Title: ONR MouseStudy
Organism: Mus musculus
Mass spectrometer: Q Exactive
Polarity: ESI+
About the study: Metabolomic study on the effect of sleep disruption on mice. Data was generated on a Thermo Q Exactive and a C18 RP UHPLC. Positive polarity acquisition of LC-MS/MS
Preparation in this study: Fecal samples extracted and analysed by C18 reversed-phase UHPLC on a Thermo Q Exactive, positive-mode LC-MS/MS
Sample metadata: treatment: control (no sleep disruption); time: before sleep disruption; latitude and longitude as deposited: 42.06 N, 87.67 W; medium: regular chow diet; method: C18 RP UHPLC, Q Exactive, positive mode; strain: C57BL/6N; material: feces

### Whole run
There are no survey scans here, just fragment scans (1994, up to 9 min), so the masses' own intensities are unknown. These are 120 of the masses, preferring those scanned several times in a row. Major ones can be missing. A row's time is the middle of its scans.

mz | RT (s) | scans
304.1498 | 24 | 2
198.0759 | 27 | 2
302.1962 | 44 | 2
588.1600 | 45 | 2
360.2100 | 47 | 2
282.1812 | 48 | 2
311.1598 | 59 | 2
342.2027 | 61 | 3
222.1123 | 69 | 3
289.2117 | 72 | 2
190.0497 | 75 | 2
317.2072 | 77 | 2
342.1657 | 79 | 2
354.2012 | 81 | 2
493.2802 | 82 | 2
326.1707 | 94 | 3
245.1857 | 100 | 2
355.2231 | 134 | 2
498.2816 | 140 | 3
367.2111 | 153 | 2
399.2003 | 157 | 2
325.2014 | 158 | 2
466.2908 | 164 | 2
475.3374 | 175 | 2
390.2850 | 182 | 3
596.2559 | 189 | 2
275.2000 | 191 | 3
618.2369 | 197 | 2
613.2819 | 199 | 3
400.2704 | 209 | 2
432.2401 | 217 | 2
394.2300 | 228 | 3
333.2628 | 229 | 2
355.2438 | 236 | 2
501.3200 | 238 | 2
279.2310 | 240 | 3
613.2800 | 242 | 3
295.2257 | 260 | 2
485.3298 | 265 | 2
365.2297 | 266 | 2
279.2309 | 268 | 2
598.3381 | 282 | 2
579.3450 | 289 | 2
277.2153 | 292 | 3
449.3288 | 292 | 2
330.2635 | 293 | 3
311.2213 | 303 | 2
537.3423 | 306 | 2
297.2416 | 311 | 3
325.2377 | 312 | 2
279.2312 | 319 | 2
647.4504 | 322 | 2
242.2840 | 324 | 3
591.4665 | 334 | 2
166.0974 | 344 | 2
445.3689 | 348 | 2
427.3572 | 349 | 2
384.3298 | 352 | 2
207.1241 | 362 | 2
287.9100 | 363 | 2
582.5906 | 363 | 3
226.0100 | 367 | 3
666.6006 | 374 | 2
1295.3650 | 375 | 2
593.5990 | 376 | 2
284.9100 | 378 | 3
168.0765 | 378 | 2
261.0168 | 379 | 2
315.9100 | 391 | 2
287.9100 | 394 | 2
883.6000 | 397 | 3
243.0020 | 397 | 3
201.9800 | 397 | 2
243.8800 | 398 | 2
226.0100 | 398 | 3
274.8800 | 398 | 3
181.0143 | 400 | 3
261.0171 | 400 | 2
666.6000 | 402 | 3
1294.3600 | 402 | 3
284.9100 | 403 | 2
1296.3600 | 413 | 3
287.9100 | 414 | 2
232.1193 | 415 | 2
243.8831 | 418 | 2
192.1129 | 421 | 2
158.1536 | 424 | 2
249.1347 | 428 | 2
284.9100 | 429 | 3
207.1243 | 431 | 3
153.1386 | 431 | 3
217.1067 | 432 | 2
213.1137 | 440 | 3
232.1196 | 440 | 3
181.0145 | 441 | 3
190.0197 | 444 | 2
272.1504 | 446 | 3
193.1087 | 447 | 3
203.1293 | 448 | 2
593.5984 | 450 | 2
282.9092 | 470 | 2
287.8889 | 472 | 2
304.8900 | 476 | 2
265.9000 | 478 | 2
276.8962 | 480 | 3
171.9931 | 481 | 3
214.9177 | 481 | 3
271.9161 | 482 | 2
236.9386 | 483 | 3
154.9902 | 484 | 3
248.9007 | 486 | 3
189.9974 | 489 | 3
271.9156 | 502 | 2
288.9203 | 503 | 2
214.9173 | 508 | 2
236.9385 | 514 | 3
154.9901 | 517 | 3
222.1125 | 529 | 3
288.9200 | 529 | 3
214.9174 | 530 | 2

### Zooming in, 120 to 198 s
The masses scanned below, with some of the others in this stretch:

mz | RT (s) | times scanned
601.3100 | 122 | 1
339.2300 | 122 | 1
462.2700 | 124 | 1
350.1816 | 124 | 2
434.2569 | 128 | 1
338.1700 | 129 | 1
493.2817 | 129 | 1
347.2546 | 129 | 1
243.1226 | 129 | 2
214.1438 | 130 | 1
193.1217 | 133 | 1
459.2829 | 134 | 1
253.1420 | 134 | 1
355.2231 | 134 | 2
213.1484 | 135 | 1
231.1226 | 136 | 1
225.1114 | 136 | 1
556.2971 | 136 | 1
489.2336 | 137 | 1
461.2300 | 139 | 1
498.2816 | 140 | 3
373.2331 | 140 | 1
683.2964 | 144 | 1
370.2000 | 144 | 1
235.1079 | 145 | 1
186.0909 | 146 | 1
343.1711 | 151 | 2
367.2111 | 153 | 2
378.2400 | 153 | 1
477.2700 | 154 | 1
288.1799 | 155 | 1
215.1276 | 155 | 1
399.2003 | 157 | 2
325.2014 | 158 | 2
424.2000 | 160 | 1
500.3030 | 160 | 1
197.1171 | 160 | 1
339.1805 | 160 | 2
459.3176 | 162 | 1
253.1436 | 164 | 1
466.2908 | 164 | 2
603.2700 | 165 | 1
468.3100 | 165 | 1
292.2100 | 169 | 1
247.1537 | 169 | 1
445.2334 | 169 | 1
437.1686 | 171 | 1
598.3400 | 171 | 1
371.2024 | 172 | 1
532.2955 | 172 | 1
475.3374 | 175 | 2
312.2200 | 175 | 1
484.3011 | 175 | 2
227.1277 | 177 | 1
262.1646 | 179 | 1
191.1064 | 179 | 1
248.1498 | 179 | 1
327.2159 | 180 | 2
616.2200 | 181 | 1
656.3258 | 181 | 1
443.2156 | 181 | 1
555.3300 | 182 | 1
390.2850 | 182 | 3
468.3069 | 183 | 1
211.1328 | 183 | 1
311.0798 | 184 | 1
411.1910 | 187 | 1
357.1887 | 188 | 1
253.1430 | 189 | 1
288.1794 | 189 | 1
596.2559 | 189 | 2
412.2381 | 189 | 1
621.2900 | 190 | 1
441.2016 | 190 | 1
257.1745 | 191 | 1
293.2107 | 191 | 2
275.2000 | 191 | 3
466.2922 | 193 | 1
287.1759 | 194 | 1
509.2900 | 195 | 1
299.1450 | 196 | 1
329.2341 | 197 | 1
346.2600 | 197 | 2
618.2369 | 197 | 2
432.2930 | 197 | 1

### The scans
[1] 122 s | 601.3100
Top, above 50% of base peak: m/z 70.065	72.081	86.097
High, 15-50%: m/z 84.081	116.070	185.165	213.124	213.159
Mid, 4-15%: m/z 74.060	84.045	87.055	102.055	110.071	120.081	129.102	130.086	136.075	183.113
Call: Low-mass fragments fit 120.081 C8H10N+, 116.070 C5H10NO2+, 86.097 C5H12N+, 84.081 C5H10N+, 84.045 C4H6NO+, 72.081 C4H10N+, 70.065 C4H8N+.

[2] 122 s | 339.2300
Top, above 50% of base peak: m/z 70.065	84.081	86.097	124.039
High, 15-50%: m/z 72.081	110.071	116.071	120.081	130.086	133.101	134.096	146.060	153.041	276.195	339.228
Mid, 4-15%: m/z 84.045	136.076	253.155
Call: Low-mass fragments fit 134.096 C9H12N+, 120.081 C8H10N+, 116.071 C5H10NO2+, 86.097 C5H12N+, 84.081 C5H10N+, 84.045 C4H6NO+, 72.081 C4H10N+, 70.065 C4H8N+.

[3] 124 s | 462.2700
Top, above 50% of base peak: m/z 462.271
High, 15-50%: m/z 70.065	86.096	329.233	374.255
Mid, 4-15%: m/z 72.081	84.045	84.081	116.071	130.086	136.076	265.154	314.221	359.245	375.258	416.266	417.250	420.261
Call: Precursor loses C2H2O to 420.261, CH3NO to 417.250, CH2O2 to 416.266. Low-mass fragments fit 116.071 C5H10NO2+, 86.096 C5H12N+, 84.081 C5H10N+, 84.045 C4H6NO+, 72.081 C4H10N+, 70.065 C4H8N+.

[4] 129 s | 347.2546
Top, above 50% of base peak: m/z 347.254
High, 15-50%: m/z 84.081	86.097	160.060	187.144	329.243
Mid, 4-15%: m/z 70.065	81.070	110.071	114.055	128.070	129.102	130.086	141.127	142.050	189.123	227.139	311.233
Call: Ion C17H35N2O5+; neutral C17H34N2O5, RDBE 2; structure open.
Peak assignments:
70.065: C4H8N+
81.070: C6H9+
84.081: C5H10N+
86.097: C5H12N+
114.055: C5H8NO2+
128.070: C6H10NO2+
129.102: C6H13N2O+
130.086: C6H12NO2+
141.127: C9H17O+
142.050: C6H8NO3+
160.060: C6H10NO4+
187.144: C9H19N2O2+
189.123: C8H17N2O3+
311.233: C17H31N2O3+ (loss of 2 H2O)
329.243: C17H33N2O4+ (loss of H2O)
347.254: precursor

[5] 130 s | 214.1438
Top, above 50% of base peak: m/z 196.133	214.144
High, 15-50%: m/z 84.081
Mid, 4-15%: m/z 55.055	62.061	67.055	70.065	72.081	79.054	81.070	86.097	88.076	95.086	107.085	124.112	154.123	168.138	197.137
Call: Ion formula C11H20NO3+; adduct and structure open. Confidence 1.00.
Peak assignments:
55.055: C4H7+
62.061: C2H8NO+
67.055: C5H7+
70.065: C4H8N+
72.081: C4H10N+
79.054: C6H7+
81.070: C6H9+
84.081: C5H10N+
86.097: C5H12N+
88.076: C4H10NO+
95.086: C7H11+
107.085: C8H11+
124.112: C8H14N+ (loss of C3H6O3)
154.123: C9H16NO+ (loss of C2H4O2)
168.138: C10H18NO+ (loss of CH2O2)
196.133: C11H18NO2+ (loss of H2O)
214.144: precursor

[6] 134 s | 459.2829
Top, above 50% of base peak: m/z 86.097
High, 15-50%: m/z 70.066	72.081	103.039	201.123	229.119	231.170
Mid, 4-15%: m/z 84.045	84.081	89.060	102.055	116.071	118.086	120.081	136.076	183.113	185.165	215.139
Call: Ion C21H39N4O7+, likely [M+H]+ of C21H38N4O7; structure open. Confidence 0.99. Likely class: Polypeptides.
Peak assignments:
70.066: C4H8N+
72.081: C4H10N+
84.045: C4H6NO+
84.081: C5H10N+
86.097: C5H12N+
89.060: C4H9O2+
102.055: C4H8NO2+
103.039: C4H7O3+
116.071: C5H10NO2+
118.086: C5H12NO2+
120.081: C8H10N+
136.076: C8H10NO+
183.113: C9H15N2O2+
185.165: C10H21N2O+
201.123: C9H17N2O3+
215.139: C10H19N2O3+
229.119: C10H17N2O4+
231.170: C11H23N2O3+
Chance of each structure for C21H38N4O7 [M+H]+:
16% CC(C)CC(NC(=O)C(NC(=O)C(N)CCC(=O)O)C(C)C)C(=O)NC(C(=O)O)C(C)C (in silico)
84% none of these

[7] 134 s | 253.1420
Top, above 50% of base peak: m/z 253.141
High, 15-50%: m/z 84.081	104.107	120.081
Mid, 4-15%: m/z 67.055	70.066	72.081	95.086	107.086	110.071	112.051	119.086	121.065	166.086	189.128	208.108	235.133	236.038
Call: Precursor loses H2O to 235.133, C6H10O4 to 107.086. Low-mass fragments fit 120.081 C8H10N+, 119.086 C9H11+, 107.086 C8H11+, 104.107 C5H14NO+, 95.086 C7H11+, 84.081 C5H10N+, 72.081 C4H10N+, 70.066 C4H8N+, 67.055 C5H7+.

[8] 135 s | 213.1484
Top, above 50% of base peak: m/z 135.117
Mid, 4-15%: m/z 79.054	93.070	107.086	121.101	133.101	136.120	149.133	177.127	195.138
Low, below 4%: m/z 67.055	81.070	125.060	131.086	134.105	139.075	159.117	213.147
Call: Ion formula C12H21O3+; adduct and structure open. Confidence 1.00.
Peak assignments:
79.054: C6H7+
93.070: C7H9+
107.086: C8H11+
135.117: C10H15+ (loss of C2H6O3)
149.133: C11H17+ (loss of CH2O2 + H2O)
177.127: C12H17O+ (loss of 2 H2O)
195.138: C12H19O2+ (loss of H2O)
213.147: precursor

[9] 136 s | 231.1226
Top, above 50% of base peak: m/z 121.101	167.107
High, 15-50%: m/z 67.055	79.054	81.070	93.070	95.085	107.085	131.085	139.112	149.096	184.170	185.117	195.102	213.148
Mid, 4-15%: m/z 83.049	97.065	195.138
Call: Formula only (level 4): C11H18O5, [M+H]+.
Peak assignments:
67.055: C5H7+
79.054: C6H7+
81.070: C6H9+
83.049: C5H7O+
93.070: C7H9+
95.085: C7H11+
97.065: C6H9O+
107.085: C8H11+
131.085: C10H11+
139.112: C9H15O+ (loss of C2H4O4)
149.096: C10H13O+
167.107: C10H15O2+ (loss of CH2O2 + H2O)
185.117: C10H17O3+ (loss of CH2O2)
195.102: C11H15O3+ (loss of 2 H2O)

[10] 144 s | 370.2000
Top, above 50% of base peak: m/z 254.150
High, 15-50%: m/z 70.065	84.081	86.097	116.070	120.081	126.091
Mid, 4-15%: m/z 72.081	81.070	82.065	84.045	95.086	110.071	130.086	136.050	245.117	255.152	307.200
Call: Low-mass fragments fit 120.081 C8H10N+, 116.070 C5H10NO2+, 95.086 C7H11+, 86.097 C5H12N+, 84.081 C5H10N+, 84.045 C4H6NO+, 82.065 C5H8N+, 81.070 C6H9+, 72.081 C4H10N+, 70.065 C4H8N+.

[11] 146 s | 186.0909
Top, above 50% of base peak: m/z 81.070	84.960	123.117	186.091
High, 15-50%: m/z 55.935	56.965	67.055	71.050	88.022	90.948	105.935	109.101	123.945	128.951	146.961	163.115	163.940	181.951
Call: Ion formula C12H12NO+; adduct and structure open. Possibly formed in the source. Some main peaks are unassigned, so the spectrum may be mixed.

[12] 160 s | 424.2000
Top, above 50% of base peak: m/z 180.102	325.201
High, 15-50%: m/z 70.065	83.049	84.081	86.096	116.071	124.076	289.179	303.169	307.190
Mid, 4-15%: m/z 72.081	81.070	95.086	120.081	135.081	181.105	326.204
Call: Low-mass fragments fit 120.081 C8H10N+, 116.071 C5H10NO2+, 95.086 C7H11+, 86.096 C5H12N+, 84.081 C5H10N+, 81.070 C6H9+, 72.081 C4H10N+, 70.065 C4H8N+.

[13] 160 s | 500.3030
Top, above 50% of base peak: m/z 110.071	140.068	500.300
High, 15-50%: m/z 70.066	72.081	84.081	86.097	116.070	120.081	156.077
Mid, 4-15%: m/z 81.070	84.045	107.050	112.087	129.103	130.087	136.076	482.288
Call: Low-mass fragments fit 130.087 C6H12NO2+, 120.081 C8H10N+, 116.070 C5H10NO2+, 86.097 C5H12N+, 84.081 C5H10N+, 84.045 C4H6NO+, 81.070 C6H9+, 72.081 C4H10N+, 70.066 C4H8N+.

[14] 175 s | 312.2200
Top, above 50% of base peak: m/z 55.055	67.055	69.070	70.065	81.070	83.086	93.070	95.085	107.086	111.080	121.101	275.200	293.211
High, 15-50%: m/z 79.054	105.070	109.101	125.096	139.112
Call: Low-mass fragments fit 109.101 C8H13+, 107.086 C8H11+, 105.070 C8H9+, 95.085 C7H11+, 93.070 C7H9+, 83.086 C6H11+, 81.070 C6H9+, 79.054 C6H7+, 70.065 C4H8N+, 69.070 C5H9+, 67.055 C5H7+, 55.055 C4H7+.

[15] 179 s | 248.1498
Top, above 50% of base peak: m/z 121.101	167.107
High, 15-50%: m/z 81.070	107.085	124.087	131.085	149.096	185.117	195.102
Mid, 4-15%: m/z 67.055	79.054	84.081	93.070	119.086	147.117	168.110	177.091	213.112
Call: Ion C11H22NO5+, likely [M+NH4]+ of C11H18O5; structure open. Confidence 0.97.
Peak assignments:
67.055: C5H7+
79.054: C6H7+
81.070: C6H9+
93.070: C7H9+
107.085: C8H11+
119.086: C9H11+
131.085: C10H11+
149.096: C10H13O+
167.107: C10H15O2+
177.091: C11H13O2+
185.117: C10H17O3+ (loss of CH5NO2)
195.102: C11H15O3+ (loss of 2 H2O + NH3)
213.112: C11H17O4+ (loss of H2O + NH3)

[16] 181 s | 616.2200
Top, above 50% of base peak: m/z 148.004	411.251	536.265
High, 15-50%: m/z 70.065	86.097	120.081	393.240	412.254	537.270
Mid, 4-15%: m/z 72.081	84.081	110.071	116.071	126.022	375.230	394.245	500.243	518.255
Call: Ion C26H43NNaO10S2+, likely [M+Na]+ of C26H43NO10S2; structure open. Confidence 0.96. Likely class: Steroids and steroid derivatives.
Peak assignments:
70.065: C4H8N+
72.081: C4H10N+
84.081: C5H10N+
86.097: C5H12N+
116.071: C5H10NO2+
120.081: C8H10N+
126.022: C2H8NO3S+
411.251: C24H36NaO4+
518.255: C26H41NNaO6S+ (loss of H2O4S)
536.265: C26H43NNaO7S+ (loss of SO3)
Chance of each structure for C26H43NO10S2 [M+Na]+:
7% CC(CCC(=O)NCCS(=O)(=O)O)C1CCC2C3C(=O)CC4CC(OS(=O)(=O)O)CCC4(C)C3CC(O)C12C (in silico)
4% CC(CCC(=O)NCCS(=O)(=O)O)C1CCC2C3C(OS(=O)(=O)O)CC4CC(=O)CCC4(C)C3CC(O)C12C (in silico)
89% none of these

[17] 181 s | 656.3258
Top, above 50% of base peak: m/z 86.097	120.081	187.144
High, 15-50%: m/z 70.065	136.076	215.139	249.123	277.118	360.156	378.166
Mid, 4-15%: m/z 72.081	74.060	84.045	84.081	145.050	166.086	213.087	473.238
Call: Ion C33H46N5O9+, likely [M+H]+ of C33H45N5O9; structure open. Confidence 0.87. Likely class: Carboxylic acids and derivatives. A better scan would help confirm this.
Peak assignments:
70.065: C4H8N+
72.081: C4H10N+
74.060: C3H8NO+
84.045: C4H6NO+
84.081: C5H10N+
86.097: C5H12N+
120.081: C8H10N+
136.076: C8H10NO+
166.086: C9H12NO2+
187.144: C9H19N2O2+
213.087: C9H13N2O4+
215.139: C10H19N2O3+
249.123: C13H17N2O3+
277.118: C14H17N2O4+
360.156: C18H22N3O5+
378.166: C18H24N3O6+
473.238: C24H33N4O6+
Chance of each structure for C33H45N5O9 [M+H]+:
6% CCC(C)C(NC(=O)C(NC(=O)C(CCC(=O)O)NC(=O)C(N)Cc1ccccc1)C(C)O)C(=O)NC(Cc1ccccc1)C(=O)O (in silico)
5% CC(C)CC(NC(=O)C(NC(=O)C(CCC(=O)O)NC(=O)C(N)Cc1ccccc1)C(C)O)C(=O)NC(Cc1ccccc1)C(=O)O (in silico)
89% none of these

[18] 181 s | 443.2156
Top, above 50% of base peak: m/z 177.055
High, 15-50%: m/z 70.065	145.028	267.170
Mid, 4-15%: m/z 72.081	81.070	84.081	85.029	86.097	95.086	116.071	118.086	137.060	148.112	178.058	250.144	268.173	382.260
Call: Ion formula C24H31N2O6+; adduct and structure open. Confidence 0.98. Likely class: Cinnamic acids and derivatives.
Peak assignments:
70.065: C4H8N+
72.081: C4H10N+
81.070: C6H9+
84.081: C5H10N+
85.029: C4H5O2+
86.097: C5H12N+
95.086: C7H11+
116.071: C5H10NO2+
118.086: C5H12NO2+
137.060: C8H9O2+
145.028: C9H5O2+
148.112: C10H14N+
177.055: C10H9O3+
250.144: C14H20NO3+
267.170: C14H23N2O3+

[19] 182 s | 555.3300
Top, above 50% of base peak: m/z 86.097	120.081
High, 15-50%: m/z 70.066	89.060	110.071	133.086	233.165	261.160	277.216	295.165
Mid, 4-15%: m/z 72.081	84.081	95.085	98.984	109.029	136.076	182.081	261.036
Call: Low-mass fragments fit 120.081 C8H10N+, 95.085 C7H11+, 89.060 C4H9O2+, 86.097 C5H12N+, 84.081 C5H10N+, 72.081 C4H10N+, 70.066 C4H8N+.

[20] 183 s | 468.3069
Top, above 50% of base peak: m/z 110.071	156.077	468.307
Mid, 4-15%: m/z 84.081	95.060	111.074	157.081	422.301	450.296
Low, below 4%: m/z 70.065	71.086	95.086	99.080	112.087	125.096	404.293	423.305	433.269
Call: Ion C24H42N3O6+, likely [M+H]+ of C24H41N3O6; structure open. Confidence 0.92. Likely class: Carboxylic acids and derivatives.
Peak assignments:
84.081: C5H10N+
95.060: C5H7N2+
110.071: C5H8N3+
112.087: C5H10N3+
156.077: C6H10N3O2+
422.301: C23H40N3O4+ (loss of CH2O2)
450.296: C24H40N3O5+ (loss of H2O)
468.307: precursor

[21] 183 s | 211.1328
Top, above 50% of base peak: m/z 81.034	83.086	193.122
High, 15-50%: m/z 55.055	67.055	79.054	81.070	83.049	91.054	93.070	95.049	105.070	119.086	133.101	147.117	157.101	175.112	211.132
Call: Ion formula C12H19O3+; adduct and structure open. Confidence 1.00.
Peak assignments:
55.055: C4H7+
67.055: C5H7+
79.054: C6H7+
81.034: C5H5O+
81.070: C6H9+
83.049: C5H7O+
83.086: C6H11+
91.054: C7H7+
93.070: C7H9+
95.049: C6H7O+
105.070: C8H9+
119.086: C9H11+ (loss of C3H8O3)
147.117: C11H15+ (loss of CH2O2 + H2O)
157.101: C12H13+ (loss of 3 H2O)
175.112: C12H15O+ (loss of 2 H2O)
193.122: C12H17O2+ (loss of H2O)
211.132: precursor

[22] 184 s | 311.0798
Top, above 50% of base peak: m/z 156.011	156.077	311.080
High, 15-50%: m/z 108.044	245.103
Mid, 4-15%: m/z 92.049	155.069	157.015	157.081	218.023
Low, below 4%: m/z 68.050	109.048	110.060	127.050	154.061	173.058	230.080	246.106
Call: Putatively Sulfadimethoxine (C12H14N4O4S, [M+H]+): COc1cc(NS(=O)(=O)c2ccc(N)cc2)nc(OC)n1 The isomer Sulfadoxine (COc1ncnc(NS(=O)(=O)c2ccc(N)cc2)c1OC) fits about as well. Class: Benzene and substituted derivatives.
Peak assignments:
92.049: C6H6N+
108.044: C6H6NO+
110.060: C6H8NO+
127.050: C5H7N2O2+
154.061: C6H8N3O2+
156.011: C6H6NO2S+
156.077: C6H10N3O2+
218.023: C6H8N3O4S+ (loss of C6H7N)
245.103: C12H13N4O2+ (loss of H2O2S)
311.080: precursor

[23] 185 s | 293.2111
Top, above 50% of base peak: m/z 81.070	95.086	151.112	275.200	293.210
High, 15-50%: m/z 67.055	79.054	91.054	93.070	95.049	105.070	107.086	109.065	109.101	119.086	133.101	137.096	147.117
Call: Ion formula C18H29O3+; adduct and structure open. Confidence 1.00. Likely class: Fatty Acyls.
Peak assignments:
67.055: C5H7+
79.054: C6H7+
81.070: C6H9+
91.054: C7H7+
93.070: C7H9+
95.049: C6H7O+
95.086: C7H11+
105.070: C8H9+
107.086: C8H11+
109.065: C7H9O+
109.101: C8H13+
119.086: C9H11+
137.096: C9H13O+
147.117: C11H15+
151.112: C10H15O+
275.200: C18H27O2+ (loss of H2O)
293.210: precursor

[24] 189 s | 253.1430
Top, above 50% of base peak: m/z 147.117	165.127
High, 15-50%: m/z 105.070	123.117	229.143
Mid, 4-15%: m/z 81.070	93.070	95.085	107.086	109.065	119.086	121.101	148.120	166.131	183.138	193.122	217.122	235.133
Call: Ion formula C14H21O4+; adduct and structure open. Confidence 0.99.
Peak assignments:
81.070: C6H9+
93.070: C7H9+
95.085: C7H11+
105.070: C8H9+
107.086: C8H11+
109.065: C7H9O+
119.086: C9H11+
123.117: C9H15+
147.117: C11H15+
165.127: C11H17O+ (loss of C3H4O3)
183.138: C11H19O2+ (loss of C3H2O2)
193.122: C12H17O2+ (loss of C2H4O2)
217.122: C14H17O2+ (loss of 2 H2O)
235.133: C14H19O3+ (loss of H2O)

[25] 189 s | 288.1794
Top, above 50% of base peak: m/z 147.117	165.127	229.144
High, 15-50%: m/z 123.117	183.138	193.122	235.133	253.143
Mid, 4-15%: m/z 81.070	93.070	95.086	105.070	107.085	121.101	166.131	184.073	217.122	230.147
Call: Ion C14H26NO5+, likely [M+NH4]+ of C14H22O5; structure open. Confidence 0.98.
Peak assignments:
81.070: C6H9+
93.070: C7H9+
95.086: C7H11+
105.070: C8H9+
107.085: C8H11+
123.117: C9H15+
147.117: C11H15+
165.127: C11H17O+
183.138: C11H19O2+
193.122: C12H17O2+
217.122: C14H17O2+
229.144: C12H21O4+ (loss of C2H5NO)
235.133: C14H19O3+ (loss of 2 H2O + NH3)
253.143: C14H21O4+ (loss of H2O + NH3)

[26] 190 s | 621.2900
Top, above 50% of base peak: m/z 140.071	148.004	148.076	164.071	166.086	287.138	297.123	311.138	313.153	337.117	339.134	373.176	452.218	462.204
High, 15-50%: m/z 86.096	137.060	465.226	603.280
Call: Ion C33H41N4O8+, likely [M+H]+ of C33H40N4O8; structure open. Confidence 0.90. Likely class: Tetrapyrroles and derivatives.
Peak assignments:
86.096: C5H12N+
137.060: C8H9O2+
140.071: C7H10NO2+
148.076: C9H10NO+
164.071: C9H10NO2+
166.086: C9H12NO2+
287.138: C16H19N2O3+
297.123: C17H17N2O3+
311.138: C18H19N2O3+
313.153: C18H21N2O3+
337.117: C19H17N2O4+
339.134: C19H19N2O4+
373.176: C20H25N2O5+
452.218: C25H30N3O5+
603.280: C33H39N4O7+ (loss of H2O)

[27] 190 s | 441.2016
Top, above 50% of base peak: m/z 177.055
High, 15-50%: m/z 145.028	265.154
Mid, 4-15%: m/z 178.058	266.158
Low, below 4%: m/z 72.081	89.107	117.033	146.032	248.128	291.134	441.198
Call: Neutral formula C24H28N2O6 ([M+H]+); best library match Diferuloyl putrescine, SMILES COc1cc(C=CC(=O)NCCCCNC(=O)C=Cc2ccc(O)c(OC)c2)ccc1O. No standard was run, so an isomer is possible. Class: Benzenoids / Phenols.
Peak assignments:
117.033: C8H5O+
145.028: C9H5O2+
177.055: C10H9O3+ feruloyl acylium
248.128: C14H18NO3+ (*CCCCNC(=O)C=Cc1ccc(O)c(OC)c1)
265.154: C14H21N2O3+ (*NCCCCNC(=O)C=Cc1ccc(O)c(OC)c1)
291.134: C15H19N2O4+ (*C(=O)NCCCCNC(=O)C=Cc1ccc(O)c(OC)c1)
441.198: precursor

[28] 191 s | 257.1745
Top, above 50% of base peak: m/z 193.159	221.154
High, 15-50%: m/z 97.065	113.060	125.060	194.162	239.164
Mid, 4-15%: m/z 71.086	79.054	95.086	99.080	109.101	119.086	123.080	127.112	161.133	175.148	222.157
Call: Ion formula C14H25O4+; adduct and structure open. Confidence 1.00.
Peak assignments:
71.086: C5H11+
79.054: C6H7+
95.086: C7H11+
97.065: C6H9O+
99.080: C6H11O+
109.101: C8H13+
113.060: C6H9O2+
119.086: C9H11+
123.080: C8H11O+
125.060: C7H9O2+
127.112: C8H15O+
161.133: C12H17+
175.148: C13H19+
193.159: C13H21O+ (loss of CH2O2 + H2O)
221.154: C14H21O2+ (loss of 2 H2O)
239.164: C14H23O3+ (loss of H2O)

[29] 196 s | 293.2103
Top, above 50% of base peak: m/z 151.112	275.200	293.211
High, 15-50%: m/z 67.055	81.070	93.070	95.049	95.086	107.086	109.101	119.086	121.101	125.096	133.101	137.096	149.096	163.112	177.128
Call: Ion formula C18H29O3+; adduct and structure open. Confidence 1.00.
Peak assignments:
67.055: C5H7+
81.070: C6H9+
93.070: C7H9+
95.049: C6H7O+
95.086: C7H11+
107.086: C8H11+
109.101: C8H13+
119.086: C9H11+
125.096: C8H13O+
137.096: C9H13O+
149.096: C10H13O+
151.112: C10H15O+
163.112: C11H15O+
177.128: C12H17O+
275.200: C18H27O2+ (loss of H2O)
293.211: precursor

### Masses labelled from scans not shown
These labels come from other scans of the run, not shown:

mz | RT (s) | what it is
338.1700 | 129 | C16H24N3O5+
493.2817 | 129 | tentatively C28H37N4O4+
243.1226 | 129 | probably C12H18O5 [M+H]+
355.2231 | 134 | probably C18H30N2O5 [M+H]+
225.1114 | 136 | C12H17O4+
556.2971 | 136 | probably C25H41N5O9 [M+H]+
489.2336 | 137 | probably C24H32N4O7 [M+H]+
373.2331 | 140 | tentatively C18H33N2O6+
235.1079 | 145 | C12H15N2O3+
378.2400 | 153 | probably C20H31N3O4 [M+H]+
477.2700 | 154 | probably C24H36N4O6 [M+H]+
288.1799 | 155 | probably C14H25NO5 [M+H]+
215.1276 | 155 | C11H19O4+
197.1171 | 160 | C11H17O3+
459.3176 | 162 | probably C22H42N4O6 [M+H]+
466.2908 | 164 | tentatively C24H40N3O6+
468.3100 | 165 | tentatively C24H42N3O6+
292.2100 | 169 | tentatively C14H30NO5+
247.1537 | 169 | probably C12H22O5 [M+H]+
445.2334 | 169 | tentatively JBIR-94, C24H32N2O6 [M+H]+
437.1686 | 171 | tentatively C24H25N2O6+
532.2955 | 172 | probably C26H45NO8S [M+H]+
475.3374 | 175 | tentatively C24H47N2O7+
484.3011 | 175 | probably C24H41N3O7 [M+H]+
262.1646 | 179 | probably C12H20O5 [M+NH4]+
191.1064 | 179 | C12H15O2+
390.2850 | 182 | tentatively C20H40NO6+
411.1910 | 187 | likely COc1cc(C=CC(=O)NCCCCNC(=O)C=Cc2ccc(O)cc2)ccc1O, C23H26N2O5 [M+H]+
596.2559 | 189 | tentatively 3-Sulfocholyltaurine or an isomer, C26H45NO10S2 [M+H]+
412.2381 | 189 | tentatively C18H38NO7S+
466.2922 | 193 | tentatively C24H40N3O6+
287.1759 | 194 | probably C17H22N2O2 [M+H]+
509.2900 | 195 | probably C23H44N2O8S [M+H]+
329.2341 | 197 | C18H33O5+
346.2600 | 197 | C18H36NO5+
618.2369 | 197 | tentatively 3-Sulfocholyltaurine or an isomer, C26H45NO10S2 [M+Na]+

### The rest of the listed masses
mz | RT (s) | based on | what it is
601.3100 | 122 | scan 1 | unlabelled
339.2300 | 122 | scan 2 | unlabelled
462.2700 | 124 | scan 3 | unlabelled
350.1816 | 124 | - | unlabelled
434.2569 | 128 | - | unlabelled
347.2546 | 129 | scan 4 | C17H35N2O5+
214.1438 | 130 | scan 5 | C11H20NO3+
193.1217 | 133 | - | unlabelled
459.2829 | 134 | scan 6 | probably C21H38N4O7 [M+H]+
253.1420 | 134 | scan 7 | unlabelled
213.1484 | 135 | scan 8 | C12H21O3+
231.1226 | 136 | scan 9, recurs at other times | probably C11H18O5 [M+H]+ (perhaps background, or a peak's tail)
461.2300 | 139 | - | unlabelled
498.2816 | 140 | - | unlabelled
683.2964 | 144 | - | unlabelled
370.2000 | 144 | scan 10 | unlabelled
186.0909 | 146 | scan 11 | probably C12H12NO+ (the spectrum may be mixed)
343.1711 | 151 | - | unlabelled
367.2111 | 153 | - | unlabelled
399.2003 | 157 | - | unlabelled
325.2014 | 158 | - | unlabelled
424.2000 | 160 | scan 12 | unlabelled
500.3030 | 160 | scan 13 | unlabelled
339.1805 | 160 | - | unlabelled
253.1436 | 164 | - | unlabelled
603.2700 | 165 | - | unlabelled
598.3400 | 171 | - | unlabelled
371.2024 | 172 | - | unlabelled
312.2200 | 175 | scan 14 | unlabelled
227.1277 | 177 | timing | probably [M+H-H2O]+ of the molecule that gives 262.1646 (C12H20O5)
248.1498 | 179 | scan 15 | probably C11H18O5 [M+NH4]+
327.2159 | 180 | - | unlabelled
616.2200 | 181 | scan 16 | probably C26H43NO10S2 [M+Na]+
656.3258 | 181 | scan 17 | probably C33H45N5O9 [M+H]+
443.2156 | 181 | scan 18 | C24H31N2O6+
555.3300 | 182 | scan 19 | unlabelled
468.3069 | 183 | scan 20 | probably C24H41N3O6 [M+H]+
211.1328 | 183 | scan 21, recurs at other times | C12H19O3+ (perhaps background, or a peak's tail)
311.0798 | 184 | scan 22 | putatively Sulfadimethoxine or an isomer, C12H14N4O4S [M+H]+, often an added standard
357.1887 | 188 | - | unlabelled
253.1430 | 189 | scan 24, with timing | probably [M+H-H2O]+ of the molecule that gives 288.1794 (C14H22O5)
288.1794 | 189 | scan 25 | probably C14H22O5 [M+NH4]+
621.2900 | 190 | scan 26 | probably C33H40N4O8 [M+H]+
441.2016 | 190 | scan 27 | putatively Diferuloyl putrescine, C24H28N2O6 [M+H]+
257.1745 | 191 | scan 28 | C14H25O4+
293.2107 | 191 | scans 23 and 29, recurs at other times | C18H29O3+ (perhaps background, or a peak's tail)
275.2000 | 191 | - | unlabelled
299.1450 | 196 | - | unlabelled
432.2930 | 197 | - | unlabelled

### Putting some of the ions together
- At 179 s, 2 masses probably come from one molecule, C12H20O5: 262.1646 [M+NH4]+ and 227.1277 [M+H-H2O]+.
- At 189 s, 2 masses probably come from one molecule, C14H22O5: 288.1794 [M+NH4]+ and 253.1430 [M+H-H2O]+.